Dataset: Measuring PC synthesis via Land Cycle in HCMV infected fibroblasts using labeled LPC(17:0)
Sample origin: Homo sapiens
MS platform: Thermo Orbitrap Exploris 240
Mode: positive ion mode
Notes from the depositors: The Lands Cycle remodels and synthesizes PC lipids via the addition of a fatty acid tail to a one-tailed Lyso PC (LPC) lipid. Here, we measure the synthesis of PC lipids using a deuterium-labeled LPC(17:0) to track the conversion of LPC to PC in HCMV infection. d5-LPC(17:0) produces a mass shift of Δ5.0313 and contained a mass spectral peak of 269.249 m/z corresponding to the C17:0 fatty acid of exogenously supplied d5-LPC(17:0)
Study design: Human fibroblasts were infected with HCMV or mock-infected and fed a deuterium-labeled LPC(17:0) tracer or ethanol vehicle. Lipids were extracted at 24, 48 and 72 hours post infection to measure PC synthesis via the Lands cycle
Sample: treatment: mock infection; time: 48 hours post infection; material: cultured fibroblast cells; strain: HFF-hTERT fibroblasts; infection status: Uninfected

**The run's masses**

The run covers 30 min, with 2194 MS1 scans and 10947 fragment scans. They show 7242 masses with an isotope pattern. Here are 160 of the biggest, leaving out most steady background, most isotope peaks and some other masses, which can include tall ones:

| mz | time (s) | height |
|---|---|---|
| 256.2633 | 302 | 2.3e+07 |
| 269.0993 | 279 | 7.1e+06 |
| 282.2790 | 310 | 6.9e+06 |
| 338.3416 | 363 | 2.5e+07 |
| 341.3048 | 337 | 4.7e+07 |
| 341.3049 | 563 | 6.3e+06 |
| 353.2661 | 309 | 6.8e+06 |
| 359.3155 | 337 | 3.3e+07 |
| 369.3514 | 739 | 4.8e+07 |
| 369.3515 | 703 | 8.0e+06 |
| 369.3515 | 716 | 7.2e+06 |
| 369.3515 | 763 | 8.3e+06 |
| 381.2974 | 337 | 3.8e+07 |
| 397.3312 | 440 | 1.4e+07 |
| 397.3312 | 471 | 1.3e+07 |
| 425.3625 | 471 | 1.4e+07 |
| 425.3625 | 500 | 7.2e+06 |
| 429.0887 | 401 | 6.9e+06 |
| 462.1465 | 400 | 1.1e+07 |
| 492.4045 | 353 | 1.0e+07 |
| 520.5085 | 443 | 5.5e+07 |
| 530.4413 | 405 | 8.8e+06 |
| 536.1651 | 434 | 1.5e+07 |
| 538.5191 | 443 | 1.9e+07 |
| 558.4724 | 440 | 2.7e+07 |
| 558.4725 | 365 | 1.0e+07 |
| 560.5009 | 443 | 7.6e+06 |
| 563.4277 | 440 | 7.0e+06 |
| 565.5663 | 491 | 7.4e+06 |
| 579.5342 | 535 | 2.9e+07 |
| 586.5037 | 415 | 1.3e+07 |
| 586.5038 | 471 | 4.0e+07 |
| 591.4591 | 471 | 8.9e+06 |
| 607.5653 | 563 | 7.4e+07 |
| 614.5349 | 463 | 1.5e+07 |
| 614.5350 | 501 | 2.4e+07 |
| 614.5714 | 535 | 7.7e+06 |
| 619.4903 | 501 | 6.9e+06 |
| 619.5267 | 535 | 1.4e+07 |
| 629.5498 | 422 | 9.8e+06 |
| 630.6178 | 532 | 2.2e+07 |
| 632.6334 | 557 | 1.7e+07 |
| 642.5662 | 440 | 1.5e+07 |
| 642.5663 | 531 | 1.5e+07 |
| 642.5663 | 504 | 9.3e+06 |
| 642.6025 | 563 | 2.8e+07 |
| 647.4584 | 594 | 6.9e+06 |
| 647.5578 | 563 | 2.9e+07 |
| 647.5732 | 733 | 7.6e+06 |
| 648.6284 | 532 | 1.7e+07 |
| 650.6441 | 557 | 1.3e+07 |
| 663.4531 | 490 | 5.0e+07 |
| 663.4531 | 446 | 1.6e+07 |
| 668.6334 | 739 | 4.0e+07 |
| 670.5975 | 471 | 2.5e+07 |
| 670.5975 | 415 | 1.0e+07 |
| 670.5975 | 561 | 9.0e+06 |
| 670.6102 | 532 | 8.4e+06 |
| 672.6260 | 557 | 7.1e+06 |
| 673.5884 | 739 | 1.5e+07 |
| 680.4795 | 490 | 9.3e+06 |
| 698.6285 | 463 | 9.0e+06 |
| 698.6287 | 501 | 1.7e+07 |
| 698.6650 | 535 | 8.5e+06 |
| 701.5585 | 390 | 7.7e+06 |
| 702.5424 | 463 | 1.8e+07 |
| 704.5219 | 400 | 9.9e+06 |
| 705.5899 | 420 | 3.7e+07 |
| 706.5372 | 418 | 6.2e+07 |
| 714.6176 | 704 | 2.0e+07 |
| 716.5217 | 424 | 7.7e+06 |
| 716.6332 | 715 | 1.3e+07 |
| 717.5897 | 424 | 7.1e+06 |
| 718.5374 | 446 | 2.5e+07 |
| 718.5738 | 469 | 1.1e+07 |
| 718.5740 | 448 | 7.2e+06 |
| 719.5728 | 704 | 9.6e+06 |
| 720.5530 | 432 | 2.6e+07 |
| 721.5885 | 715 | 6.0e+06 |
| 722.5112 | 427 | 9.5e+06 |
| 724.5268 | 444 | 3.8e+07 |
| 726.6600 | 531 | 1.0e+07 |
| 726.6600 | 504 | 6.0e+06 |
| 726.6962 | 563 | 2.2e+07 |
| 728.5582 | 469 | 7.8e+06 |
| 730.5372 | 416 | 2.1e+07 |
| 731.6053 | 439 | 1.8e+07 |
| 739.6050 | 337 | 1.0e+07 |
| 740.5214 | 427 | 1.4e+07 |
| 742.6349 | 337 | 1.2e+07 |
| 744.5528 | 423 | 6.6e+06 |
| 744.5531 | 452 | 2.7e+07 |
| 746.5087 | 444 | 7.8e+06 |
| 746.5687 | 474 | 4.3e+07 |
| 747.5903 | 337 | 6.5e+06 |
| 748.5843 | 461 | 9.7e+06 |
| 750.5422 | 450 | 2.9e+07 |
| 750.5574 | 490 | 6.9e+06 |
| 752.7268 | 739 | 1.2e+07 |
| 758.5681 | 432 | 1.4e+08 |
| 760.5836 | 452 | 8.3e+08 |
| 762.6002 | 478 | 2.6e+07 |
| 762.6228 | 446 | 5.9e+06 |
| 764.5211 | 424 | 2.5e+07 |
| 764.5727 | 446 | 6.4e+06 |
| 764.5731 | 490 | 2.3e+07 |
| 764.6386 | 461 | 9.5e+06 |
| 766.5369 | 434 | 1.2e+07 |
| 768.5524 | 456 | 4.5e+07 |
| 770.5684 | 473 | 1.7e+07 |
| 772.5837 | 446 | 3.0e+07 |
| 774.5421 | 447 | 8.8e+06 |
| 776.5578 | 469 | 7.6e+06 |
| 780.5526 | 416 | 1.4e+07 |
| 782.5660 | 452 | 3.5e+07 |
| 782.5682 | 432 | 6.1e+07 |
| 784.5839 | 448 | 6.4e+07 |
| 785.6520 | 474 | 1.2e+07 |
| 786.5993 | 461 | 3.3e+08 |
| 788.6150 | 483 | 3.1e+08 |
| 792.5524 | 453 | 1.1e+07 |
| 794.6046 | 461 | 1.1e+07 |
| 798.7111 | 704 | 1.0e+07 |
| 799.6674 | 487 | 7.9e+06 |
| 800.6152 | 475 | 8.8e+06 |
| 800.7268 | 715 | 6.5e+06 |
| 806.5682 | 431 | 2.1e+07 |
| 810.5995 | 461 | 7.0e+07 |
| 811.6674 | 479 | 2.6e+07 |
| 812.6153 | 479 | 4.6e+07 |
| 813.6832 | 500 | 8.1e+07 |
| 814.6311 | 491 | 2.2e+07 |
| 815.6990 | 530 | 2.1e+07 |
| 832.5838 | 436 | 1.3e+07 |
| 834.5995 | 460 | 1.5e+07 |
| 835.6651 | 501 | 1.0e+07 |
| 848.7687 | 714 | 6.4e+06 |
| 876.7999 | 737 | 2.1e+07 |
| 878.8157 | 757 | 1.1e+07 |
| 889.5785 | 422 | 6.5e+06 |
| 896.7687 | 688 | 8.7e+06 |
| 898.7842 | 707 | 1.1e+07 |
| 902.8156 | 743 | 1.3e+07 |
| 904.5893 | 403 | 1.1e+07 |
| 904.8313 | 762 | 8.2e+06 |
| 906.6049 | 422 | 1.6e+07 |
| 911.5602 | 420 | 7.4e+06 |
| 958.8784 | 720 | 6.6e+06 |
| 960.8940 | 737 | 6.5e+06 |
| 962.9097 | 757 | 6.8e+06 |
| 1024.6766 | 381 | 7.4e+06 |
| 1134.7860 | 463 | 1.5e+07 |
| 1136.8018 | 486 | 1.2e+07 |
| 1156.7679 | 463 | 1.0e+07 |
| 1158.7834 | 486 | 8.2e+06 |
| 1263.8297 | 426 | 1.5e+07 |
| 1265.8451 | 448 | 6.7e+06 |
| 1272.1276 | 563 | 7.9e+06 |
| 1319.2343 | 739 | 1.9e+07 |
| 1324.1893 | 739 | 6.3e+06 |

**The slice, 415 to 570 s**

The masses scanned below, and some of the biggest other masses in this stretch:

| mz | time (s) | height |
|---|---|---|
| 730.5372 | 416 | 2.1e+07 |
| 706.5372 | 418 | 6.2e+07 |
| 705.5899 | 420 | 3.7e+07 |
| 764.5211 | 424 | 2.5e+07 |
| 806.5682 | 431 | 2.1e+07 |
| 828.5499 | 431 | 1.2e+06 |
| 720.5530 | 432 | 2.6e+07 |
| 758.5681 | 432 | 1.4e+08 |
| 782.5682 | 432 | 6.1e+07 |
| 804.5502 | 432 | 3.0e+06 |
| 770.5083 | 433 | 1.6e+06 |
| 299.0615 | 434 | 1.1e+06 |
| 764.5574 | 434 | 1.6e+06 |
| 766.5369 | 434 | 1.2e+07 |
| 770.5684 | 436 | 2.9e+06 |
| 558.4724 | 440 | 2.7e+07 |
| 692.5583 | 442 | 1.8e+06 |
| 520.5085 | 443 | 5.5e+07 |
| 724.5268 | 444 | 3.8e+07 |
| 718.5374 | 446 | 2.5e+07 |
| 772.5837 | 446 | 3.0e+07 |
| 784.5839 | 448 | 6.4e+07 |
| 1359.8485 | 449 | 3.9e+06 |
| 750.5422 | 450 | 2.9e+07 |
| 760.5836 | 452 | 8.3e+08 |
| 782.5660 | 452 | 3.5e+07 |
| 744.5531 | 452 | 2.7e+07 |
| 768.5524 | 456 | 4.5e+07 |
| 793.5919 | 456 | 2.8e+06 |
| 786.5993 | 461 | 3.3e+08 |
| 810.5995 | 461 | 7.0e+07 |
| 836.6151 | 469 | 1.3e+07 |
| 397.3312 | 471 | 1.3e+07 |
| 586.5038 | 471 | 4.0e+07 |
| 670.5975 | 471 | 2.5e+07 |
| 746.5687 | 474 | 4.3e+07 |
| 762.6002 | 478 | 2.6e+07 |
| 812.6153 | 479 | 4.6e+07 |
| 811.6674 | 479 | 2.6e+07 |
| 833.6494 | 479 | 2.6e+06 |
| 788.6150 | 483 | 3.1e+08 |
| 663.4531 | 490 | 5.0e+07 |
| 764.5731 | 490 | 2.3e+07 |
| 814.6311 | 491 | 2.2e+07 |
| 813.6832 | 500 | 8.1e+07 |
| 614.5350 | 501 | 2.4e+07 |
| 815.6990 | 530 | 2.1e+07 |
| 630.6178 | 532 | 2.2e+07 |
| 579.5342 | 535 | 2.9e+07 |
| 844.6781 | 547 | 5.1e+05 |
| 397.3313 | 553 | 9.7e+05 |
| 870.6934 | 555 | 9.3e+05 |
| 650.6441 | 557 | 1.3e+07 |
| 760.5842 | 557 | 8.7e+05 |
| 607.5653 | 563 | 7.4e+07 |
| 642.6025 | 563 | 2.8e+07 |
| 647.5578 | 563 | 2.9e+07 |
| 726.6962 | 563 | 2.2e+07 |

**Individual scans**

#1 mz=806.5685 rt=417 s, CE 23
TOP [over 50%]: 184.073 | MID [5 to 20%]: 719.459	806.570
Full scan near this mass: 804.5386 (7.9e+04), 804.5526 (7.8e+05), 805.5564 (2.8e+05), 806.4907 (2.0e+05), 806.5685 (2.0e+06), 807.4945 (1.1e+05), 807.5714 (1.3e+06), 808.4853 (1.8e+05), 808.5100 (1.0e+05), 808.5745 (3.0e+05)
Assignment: Lipid PC 38:6 (C46H80NO8P, [M+H]+); chains and positions are not fixed. Estimated probability 0.97.
Fragment ions: m/z 806.570 C46H81NO8P+ (precursor); m/z 184.073 C5H15NO4P+

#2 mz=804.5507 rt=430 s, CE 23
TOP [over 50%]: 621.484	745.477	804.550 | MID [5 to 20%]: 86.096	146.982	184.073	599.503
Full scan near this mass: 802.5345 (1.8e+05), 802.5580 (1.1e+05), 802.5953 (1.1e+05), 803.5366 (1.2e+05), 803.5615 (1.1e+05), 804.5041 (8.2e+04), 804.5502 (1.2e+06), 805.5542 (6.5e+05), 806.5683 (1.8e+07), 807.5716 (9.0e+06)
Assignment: The ion is C44H80NNaO8P+. Estimated probability 0.99. Class: Glycerophospholipids.
Fragment ions: m/z 804.550 C44H80NNaO8P+ (precursor); m/z 745.477 C41H71NaO8P+ loss of C3H9N; m/z 146.982 C2H5NaO4P+; m/z 86.096 C5H12N+

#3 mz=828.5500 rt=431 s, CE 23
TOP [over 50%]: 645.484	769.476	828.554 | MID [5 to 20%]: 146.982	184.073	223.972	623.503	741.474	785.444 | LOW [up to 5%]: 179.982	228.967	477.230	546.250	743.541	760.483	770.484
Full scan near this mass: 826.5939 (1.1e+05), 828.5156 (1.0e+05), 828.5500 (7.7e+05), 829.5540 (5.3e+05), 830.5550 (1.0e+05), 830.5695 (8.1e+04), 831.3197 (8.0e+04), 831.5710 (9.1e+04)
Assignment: This mass peaks at the same time as that of scan 1, and the two masses fit one molecule, C46H80NO8P, as [M+H]+ there and [M+Na]+ here. That would make the ion C46H80NNaO8P+.
Fragment ions: m/z 828.554 C46H80NNaO8P+ (precursor); m/z 769.476 C43H71NaO8P+ loss of C3H9N; m/z 223.972 C6H4NNaO5P+; m/z 146.982 C2H5NaO4P+

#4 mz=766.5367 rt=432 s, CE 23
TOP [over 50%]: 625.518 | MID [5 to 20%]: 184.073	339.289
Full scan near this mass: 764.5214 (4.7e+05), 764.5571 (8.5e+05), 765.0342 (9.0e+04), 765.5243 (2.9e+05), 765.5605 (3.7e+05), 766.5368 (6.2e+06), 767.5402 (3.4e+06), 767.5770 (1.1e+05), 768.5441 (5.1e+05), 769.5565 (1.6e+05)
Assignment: The ion is C43H77NO8P+. Estimated probability 0.99.
Fragment ions: m/z 625.518 C41H69O4+; m/z 339.289 C21H39O3+; m/z 184.073 C5H15NO4P+

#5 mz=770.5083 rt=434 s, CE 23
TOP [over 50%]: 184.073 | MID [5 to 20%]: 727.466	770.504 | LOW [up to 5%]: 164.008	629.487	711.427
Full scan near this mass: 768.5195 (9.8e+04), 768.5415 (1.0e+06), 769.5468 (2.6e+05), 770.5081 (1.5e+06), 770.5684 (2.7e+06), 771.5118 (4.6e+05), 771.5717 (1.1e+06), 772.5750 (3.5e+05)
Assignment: The ion is C43H74NNaO7P+. This ion alone may not settle the call. Estimated probability 0.94.
Fragment ions: m/z 770.504 C43H74NNaO7P+ (precursor); m/z 727.466 C41H69NaO7P+ loss of C2H5N; m/z 164.008 C2H8NNaO4P+

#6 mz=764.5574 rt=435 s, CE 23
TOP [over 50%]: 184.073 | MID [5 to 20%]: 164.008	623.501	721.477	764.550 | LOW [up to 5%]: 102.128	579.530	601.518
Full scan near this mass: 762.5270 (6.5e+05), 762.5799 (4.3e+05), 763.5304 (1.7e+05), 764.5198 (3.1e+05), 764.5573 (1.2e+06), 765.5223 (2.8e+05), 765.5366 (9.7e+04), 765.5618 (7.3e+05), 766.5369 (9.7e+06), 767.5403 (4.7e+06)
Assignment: [M+H]+ of PC O-36:6, C44H78NO7P (rule-based lipid annotation).
Fragment ions: m/z 764.550 C44H79NO7P+ (precursor); m/z 623.501 C34H72O7P+; m/z 184.073 C5H15NO4P+

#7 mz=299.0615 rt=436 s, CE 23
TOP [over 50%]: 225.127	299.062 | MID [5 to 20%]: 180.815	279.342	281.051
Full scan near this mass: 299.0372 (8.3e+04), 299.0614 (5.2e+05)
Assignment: Ion formula probably C20H12OP+. May be an in-source fragment.

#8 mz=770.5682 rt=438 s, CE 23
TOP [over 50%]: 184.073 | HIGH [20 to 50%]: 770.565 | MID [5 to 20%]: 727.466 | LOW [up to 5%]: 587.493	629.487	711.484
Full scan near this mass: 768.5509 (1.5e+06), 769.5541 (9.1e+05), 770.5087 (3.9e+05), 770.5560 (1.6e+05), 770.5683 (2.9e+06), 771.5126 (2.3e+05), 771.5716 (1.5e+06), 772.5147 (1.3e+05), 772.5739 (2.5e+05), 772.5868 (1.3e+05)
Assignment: The ion is C43H81NO8P+. Estimated probability 0.94. Class: Glycerophospholipids.
Fragment ions: m/z 770.565 C43H81NO8P+ (precursor); m/z 184.073 C5H15NO4P+

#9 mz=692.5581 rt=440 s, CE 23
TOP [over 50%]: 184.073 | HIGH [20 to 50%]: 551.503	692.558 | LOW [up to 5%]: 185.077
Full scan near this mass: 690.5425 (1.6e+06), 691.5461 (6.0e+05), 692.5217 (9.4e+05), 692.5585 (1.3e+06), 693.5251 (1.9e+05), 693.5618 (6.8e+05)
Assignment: Probably PC O-30:0, C38H78NO7P, as [M+H]+. Estimated probability 0.88.
Fragment ions: m/z 692.558 C38H79NO7P+ (precursor); m/z 551.503 C35H67O4+; m/z 184.073 C5H15NO4P+

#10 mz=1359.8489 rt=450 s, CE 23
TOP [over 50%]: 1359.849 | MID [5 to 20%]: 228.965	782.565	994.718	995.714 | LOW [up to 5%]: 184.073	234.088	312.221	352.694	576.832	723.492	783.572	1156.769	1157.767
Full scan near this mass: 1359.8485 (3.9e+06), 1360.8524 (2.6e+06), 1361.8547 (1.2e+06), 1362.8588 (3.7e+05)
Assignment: The ion is C68H124N2NaO23+. This ion alone may not settle the call.

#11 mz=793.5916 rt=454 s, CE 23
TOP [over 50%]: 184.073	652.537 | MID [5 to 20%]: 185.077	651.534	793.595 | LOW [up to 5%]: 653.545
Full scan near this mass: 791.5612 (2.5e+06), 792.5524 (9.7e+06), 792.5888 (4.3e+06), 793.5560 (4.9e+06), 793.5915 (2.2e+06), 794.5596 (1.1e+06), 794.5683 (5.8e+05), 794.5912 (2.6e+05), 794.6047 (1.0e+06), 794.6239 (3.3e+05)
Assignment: Ion formula probably C46H83NO7P+. What was isolated is the M+1 isotope of that ion. The spectrum may be mixed.

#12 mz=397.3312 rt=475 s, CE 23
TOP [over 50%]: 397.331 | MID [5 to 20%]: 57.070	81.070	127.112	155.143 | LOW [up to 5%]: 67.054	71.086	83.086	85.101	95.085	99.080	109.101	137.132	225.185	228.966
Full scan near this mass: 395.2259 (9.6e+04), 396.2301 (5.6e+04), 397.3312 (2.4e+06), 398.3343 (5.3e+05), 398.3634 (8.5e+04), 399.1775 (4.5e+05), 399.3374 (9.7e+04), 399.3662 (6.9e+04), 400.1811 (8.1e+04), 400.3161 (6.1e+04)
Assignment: The ion is C24H45O4+. Estimated probability 0.99. Class: Fatty Acyls.
Candidates for C24H46O5 [M+H-H2O]+, with the chance of each: [2-(hydroxymethyl)-2-(octanoyloxymethyl)butyl] decanoate, CCCCCCCCCC(=O)OCC(CC)(CO)COC(=O)CCCCCCC (0.18); none of these (0.82)
Fragment ions: m/z 397.331 C24H45O4+ (precursor); m/z 225.185 C14H25O2+; m/z 155.143 C10H19O+; m/z 137.132 C10H17+; m/z 127.112 C8H15O+; m/z 109.101 C8H13+; m/z 99.080 C6H11O+; m/z 95.085 C7H11+; m/z 85.101 C6H13+; m/z 83.086 C6H11+; m/z 81.070 C6H9+; m/z 71.086 C5H11+; m/z 67.054 C5H7+; m/z 57.070 C4H9+

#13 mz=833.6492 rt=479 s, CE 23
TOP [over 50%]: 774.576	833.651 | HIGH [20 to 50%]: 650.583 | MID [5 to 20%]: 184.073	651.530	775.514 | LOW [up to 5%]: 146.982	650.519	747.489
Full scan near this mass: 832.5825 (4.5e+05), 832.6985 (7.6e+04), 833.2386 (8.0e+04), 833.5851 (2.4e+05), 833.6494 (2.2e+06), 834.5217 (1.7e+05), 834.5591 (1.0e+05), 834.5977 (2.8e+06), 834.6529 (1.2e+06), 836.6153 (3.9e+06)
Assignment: Probably SM 42:3;O2, C47H91N2O6P, as [M+Na]+. This ion alone may not settle the call. Estimated probability 0.86.
Fragment ions: m/z 833.651 C47H91N2NaO6P+ (precursor); m/z 774.576 C44H82NNaO6P+ loss of C3H9N

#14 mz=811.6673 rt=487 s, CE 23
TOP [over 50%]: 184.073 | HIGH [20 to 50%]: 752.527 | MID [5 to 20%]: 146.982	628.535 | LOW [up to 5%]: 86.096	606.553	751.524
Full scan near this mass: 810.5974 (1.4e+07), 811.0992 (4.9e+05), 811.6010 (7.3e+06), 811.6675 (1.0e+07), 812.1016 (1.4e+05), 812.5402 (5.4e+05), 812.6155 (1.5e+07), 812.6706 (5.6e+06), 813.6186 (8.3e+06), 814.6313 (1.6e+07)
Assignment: Appears at about the same time as scan 13, and the two masses fit one molecule, C47H91N2O6P, as [M+Na]+ there and [M+H]+ here. Lipid SM 42:3;O2 (C47H91N2O6P, [M+H]+); chains and positions are not fixed. Estimated probability 0.98.
Fragment ions: m/z 184.073 C5H15NO4P+

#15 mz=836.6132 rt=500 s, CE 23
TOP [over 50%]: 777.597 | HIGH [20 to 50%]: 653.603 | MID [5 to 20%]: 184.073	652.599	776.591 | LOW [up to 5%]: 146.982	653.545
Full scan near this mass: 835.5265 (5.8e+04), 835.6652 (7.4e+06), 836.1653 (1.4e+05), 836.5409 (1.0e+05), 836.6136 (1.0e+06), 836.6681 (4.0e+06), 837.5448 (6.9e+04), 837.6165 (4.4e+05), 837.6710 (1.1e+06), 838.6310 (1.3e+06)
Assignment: Ion formula probably C48H87NO8P+. This scan alone may not settle the call. The spectrum may be mixed.

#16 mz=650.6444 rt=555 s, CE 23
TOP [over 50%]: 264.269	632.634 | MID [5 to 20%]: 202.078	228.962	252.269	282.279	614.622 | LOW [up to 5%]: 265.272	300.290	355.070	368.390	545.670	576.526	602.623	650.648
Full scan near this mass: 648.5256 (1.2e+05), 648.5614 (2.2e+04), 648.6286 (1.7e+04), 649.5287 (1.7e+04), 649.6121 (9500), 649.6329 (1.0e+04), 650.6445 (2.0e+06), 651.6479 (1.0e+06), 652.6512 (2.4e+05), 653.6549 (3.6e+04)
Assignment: The fragments point to ceramide: Cer 18:1;O2/24:0, C42H83NO3, [M+H]+. Double-bond positions are not determined.
Fragment ions: m/z 650.648 C42H84NO3+ (precursor); m/z 632.634 C42H82NO2+ loss of H2O; m/z 614.622 C42H80NO+ loss of 2 H2O; m/z 282.279 C18H36NO+; m/z 264.269 C18H34N+; m/z 252.269 C17H34N+

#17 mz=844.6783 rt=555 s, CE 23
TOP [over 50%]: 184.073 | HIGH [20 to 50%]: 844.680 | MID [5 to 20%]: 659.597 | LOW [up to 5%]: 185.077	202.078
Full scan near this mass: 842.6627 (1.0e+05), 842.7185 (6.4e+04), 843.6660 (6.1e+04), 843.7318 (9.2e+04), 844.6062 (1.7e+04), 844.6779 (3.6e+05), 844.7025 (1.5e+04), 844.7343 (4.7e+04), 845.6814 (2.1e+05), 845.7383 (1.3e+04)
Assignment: Lipid: PC 40:1 (C48H94NO8P, [M+H]+).
Fragment ions: m/z 844.680 C48H95NO8P+ (precursor); m/z 659.597 C43H79O4+; m/z 184.073 C5H15NO4P+

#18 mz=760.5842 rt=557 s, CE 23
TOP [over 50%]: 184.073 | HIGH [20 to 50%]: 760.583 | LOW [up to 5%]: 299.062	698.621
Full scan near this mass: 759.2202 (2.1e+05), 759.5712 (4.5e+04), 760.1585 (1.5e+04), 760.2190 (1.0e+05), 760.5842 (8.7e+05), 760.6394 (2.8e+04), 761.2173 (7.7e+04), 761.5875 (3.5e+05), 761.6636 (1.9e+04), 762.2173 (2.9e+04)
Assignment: Level 3: PC 34:1 | C42H82NO8P | [M+H]+. Only the total of carbons and double bonds is known.
Fragment ions: m/z 760.583 C42H83NO8P+ (precursor); m/z 184.073 C5H15NO4P+

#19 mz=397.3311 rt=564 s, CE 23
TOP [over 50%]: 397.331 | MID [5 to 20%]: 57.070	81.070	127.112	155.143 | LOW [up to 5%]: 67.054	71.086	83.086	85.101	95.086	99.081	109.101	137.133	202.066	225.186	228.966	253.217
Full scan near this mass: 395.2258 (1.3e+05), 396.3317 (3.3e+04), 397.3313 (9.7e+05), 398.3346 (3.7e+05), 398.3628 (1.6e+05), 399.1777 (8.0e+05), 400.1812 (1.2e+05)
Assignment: The ion is C24H45O4+. Estimated probability 0.99.
Fragment ions: m/z 397.331 C24H45O4+ (precursor); m/z 253.217 C16H29O2+; m/z 225.186 C14H25O2+; m/z 155.143 C10H19O+; m/z 137.133 C10H17+; m/z 127.112 C8H15O+; m/z 109.101 C8H13+; m/z 99.081 C6H11O+; m/z 95.086 C7H11+; m/z 85.101 C6H13+; m/z 81.070 C6H9+; m/z 71.086 C5H11+; m/z 67.054 C5H7+; m/z 57.070 C4H9+

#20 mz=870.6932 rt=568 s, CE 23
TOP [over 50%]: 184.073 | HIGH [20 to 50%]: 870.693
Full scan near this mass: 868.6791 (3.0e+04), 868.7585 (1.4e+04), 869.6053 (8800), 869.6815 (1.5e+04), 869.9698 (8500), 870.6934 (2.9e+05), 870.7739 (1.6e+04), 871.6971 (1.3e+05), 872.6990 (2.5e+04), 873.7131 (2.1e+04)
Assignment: PC 42:2, C50H96NO8P, [M+H]+; phosphatidylcholine by its class-specific fragments. Only the total of carbons and double bonds is known.
Fragment ions: m/z 870.693 C50H97NO8P+ (precursor); m/z 184.073 C5H15NO4P+

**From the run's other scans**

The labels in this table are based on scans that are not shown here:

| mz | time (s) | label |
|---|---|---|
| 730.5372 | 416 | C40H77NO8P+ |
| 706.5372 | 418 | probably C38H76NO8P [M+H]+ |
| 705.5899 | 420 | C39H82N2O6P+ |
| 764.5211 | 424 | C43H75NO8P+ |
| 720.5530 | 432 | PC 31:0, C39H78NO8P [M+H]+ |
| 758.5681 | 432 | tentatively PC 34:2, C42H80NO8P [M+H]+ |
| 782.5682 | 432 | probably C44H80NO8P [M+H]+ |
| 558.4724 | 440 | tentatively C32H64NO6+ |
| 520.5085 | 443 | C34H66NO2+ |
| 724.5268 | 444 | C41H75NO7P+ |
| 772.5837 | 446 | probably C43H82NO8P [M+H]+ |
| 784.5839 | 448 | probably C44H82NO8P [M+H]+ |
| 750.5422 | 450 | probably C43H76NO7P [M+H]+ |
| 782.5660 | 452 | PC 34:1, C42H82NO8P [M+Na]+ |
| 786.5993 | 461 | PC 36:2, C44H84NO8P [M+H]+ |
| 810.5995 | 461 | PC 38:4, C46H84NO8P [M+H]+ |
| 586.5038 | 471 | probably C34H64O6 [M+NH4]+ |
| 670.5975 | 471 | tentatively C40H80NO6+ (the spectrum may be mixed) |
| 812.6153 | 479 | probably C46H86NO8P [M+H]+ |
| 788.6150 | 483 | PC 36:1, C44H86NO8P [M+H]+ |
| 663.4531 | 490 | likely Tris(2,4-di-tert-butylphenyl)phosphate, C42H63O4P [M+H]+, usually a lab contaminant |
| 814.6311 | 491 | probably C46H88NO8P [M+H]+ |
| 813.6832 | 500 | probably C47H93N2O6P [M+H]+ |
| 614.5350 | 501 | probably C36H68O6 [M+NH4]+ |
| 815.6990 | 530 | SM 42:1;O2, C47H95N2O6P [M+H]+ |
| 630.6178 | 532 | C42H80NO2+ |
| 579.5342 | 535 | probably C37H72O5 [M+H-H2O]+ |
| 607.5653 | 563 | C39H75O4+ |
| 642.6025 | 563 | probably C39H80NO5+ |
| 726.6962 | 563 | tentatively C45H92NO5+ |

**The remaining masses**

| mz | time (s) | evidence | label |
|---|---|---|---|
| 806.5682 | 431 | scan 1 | PC 38:6, C46H80NO8P [M+H]+ |
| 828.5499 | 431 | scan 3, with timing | probably [M+Na]+ of the molecule that gives 806.5682 (PC 38:6) |
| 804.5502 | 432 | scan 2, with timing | probably [M+Na]+ of the molecule that gives 782.5682 (C44H80NO8P) |
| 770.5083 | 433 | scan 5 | probably C43H74NNaO7P+ |
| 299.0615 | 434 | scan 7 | tentatively C20H12OP+ |
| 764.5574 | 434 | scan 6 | PC O-36:6, C44H78NO7P [M+H]+ |
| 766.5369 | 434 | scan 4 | C43H77NO8P+ |
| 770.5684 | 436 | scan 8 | C43H81NO8P+ |
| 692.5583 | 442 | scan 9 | likely PC O-30:0, C38H78NO7P [M+H]+ |
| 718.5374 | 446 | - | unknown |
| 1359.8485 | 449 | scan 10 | probably C68H124N2NaO23+ |
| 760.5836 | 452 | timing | probably [M+H]+ of the molecule that gives 782.5660 (PC 34:1) |
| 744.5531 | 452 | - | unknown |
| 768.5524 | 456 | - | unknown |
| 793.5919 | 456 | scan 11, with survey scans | probably an isotope peak of 792.5888 |
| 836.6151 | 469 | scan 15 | tentatively C48H87NO8P+ (the spectrum may be mixed) |
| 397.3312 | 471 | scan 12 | C24H45O4+ |
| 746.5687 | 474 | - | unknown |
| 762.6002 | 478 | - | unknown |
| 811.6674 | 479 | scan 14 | SM 42:3;O2, C47H91N2O6P [M+H]+ |
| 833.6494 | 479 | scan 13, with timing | probably [M+Na]+ of the molecule that gives 811.6674 (SM 42:3;O2) |
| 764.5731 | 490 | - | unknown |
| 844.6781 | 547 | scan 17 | PC 40:1, C48H94NO8P [M+H]+ |
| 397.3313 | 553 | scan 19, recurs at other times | C24H45O4+ (perhaps background, or a peak's tail) |
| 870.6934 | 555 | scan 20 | PC 42:2, C50H96NO8P [M+H]+ |
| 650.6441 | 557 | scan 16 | Cer 18:1;O2/24:0, C42H83NO3 [M+H]+ |
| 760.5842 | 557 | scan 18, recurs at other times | PC 34:1, C42H82NO8P [M+H]+ (perhaps background, or a peak's tail) |
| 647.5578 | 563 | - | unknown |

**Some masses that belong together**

- At 431 s, 2 masses probably come from one molecule, PC 38:6 (C46H80NO8P): 806.5682 [M+H]+ and 828.5499 [M+Na]+.
- At 432 s, 2 masses probably come from one molecule, C44H80NO8P: 782.5682 [M+H]+ and 804.5502 [M+Na]+.
- At 452 s, 2 masses probably come from one molecule, PC 34:1 (C42H82NO8P): 782.5660 [M+Na]+ and 760.5836 [M+H]+.
- At 479 s, 2 masses probably come from one molecule, SM 42:3;O2 (C47H91N2O6P): 811.6674 [M+H]+ and 833.6494 [M+Na]+.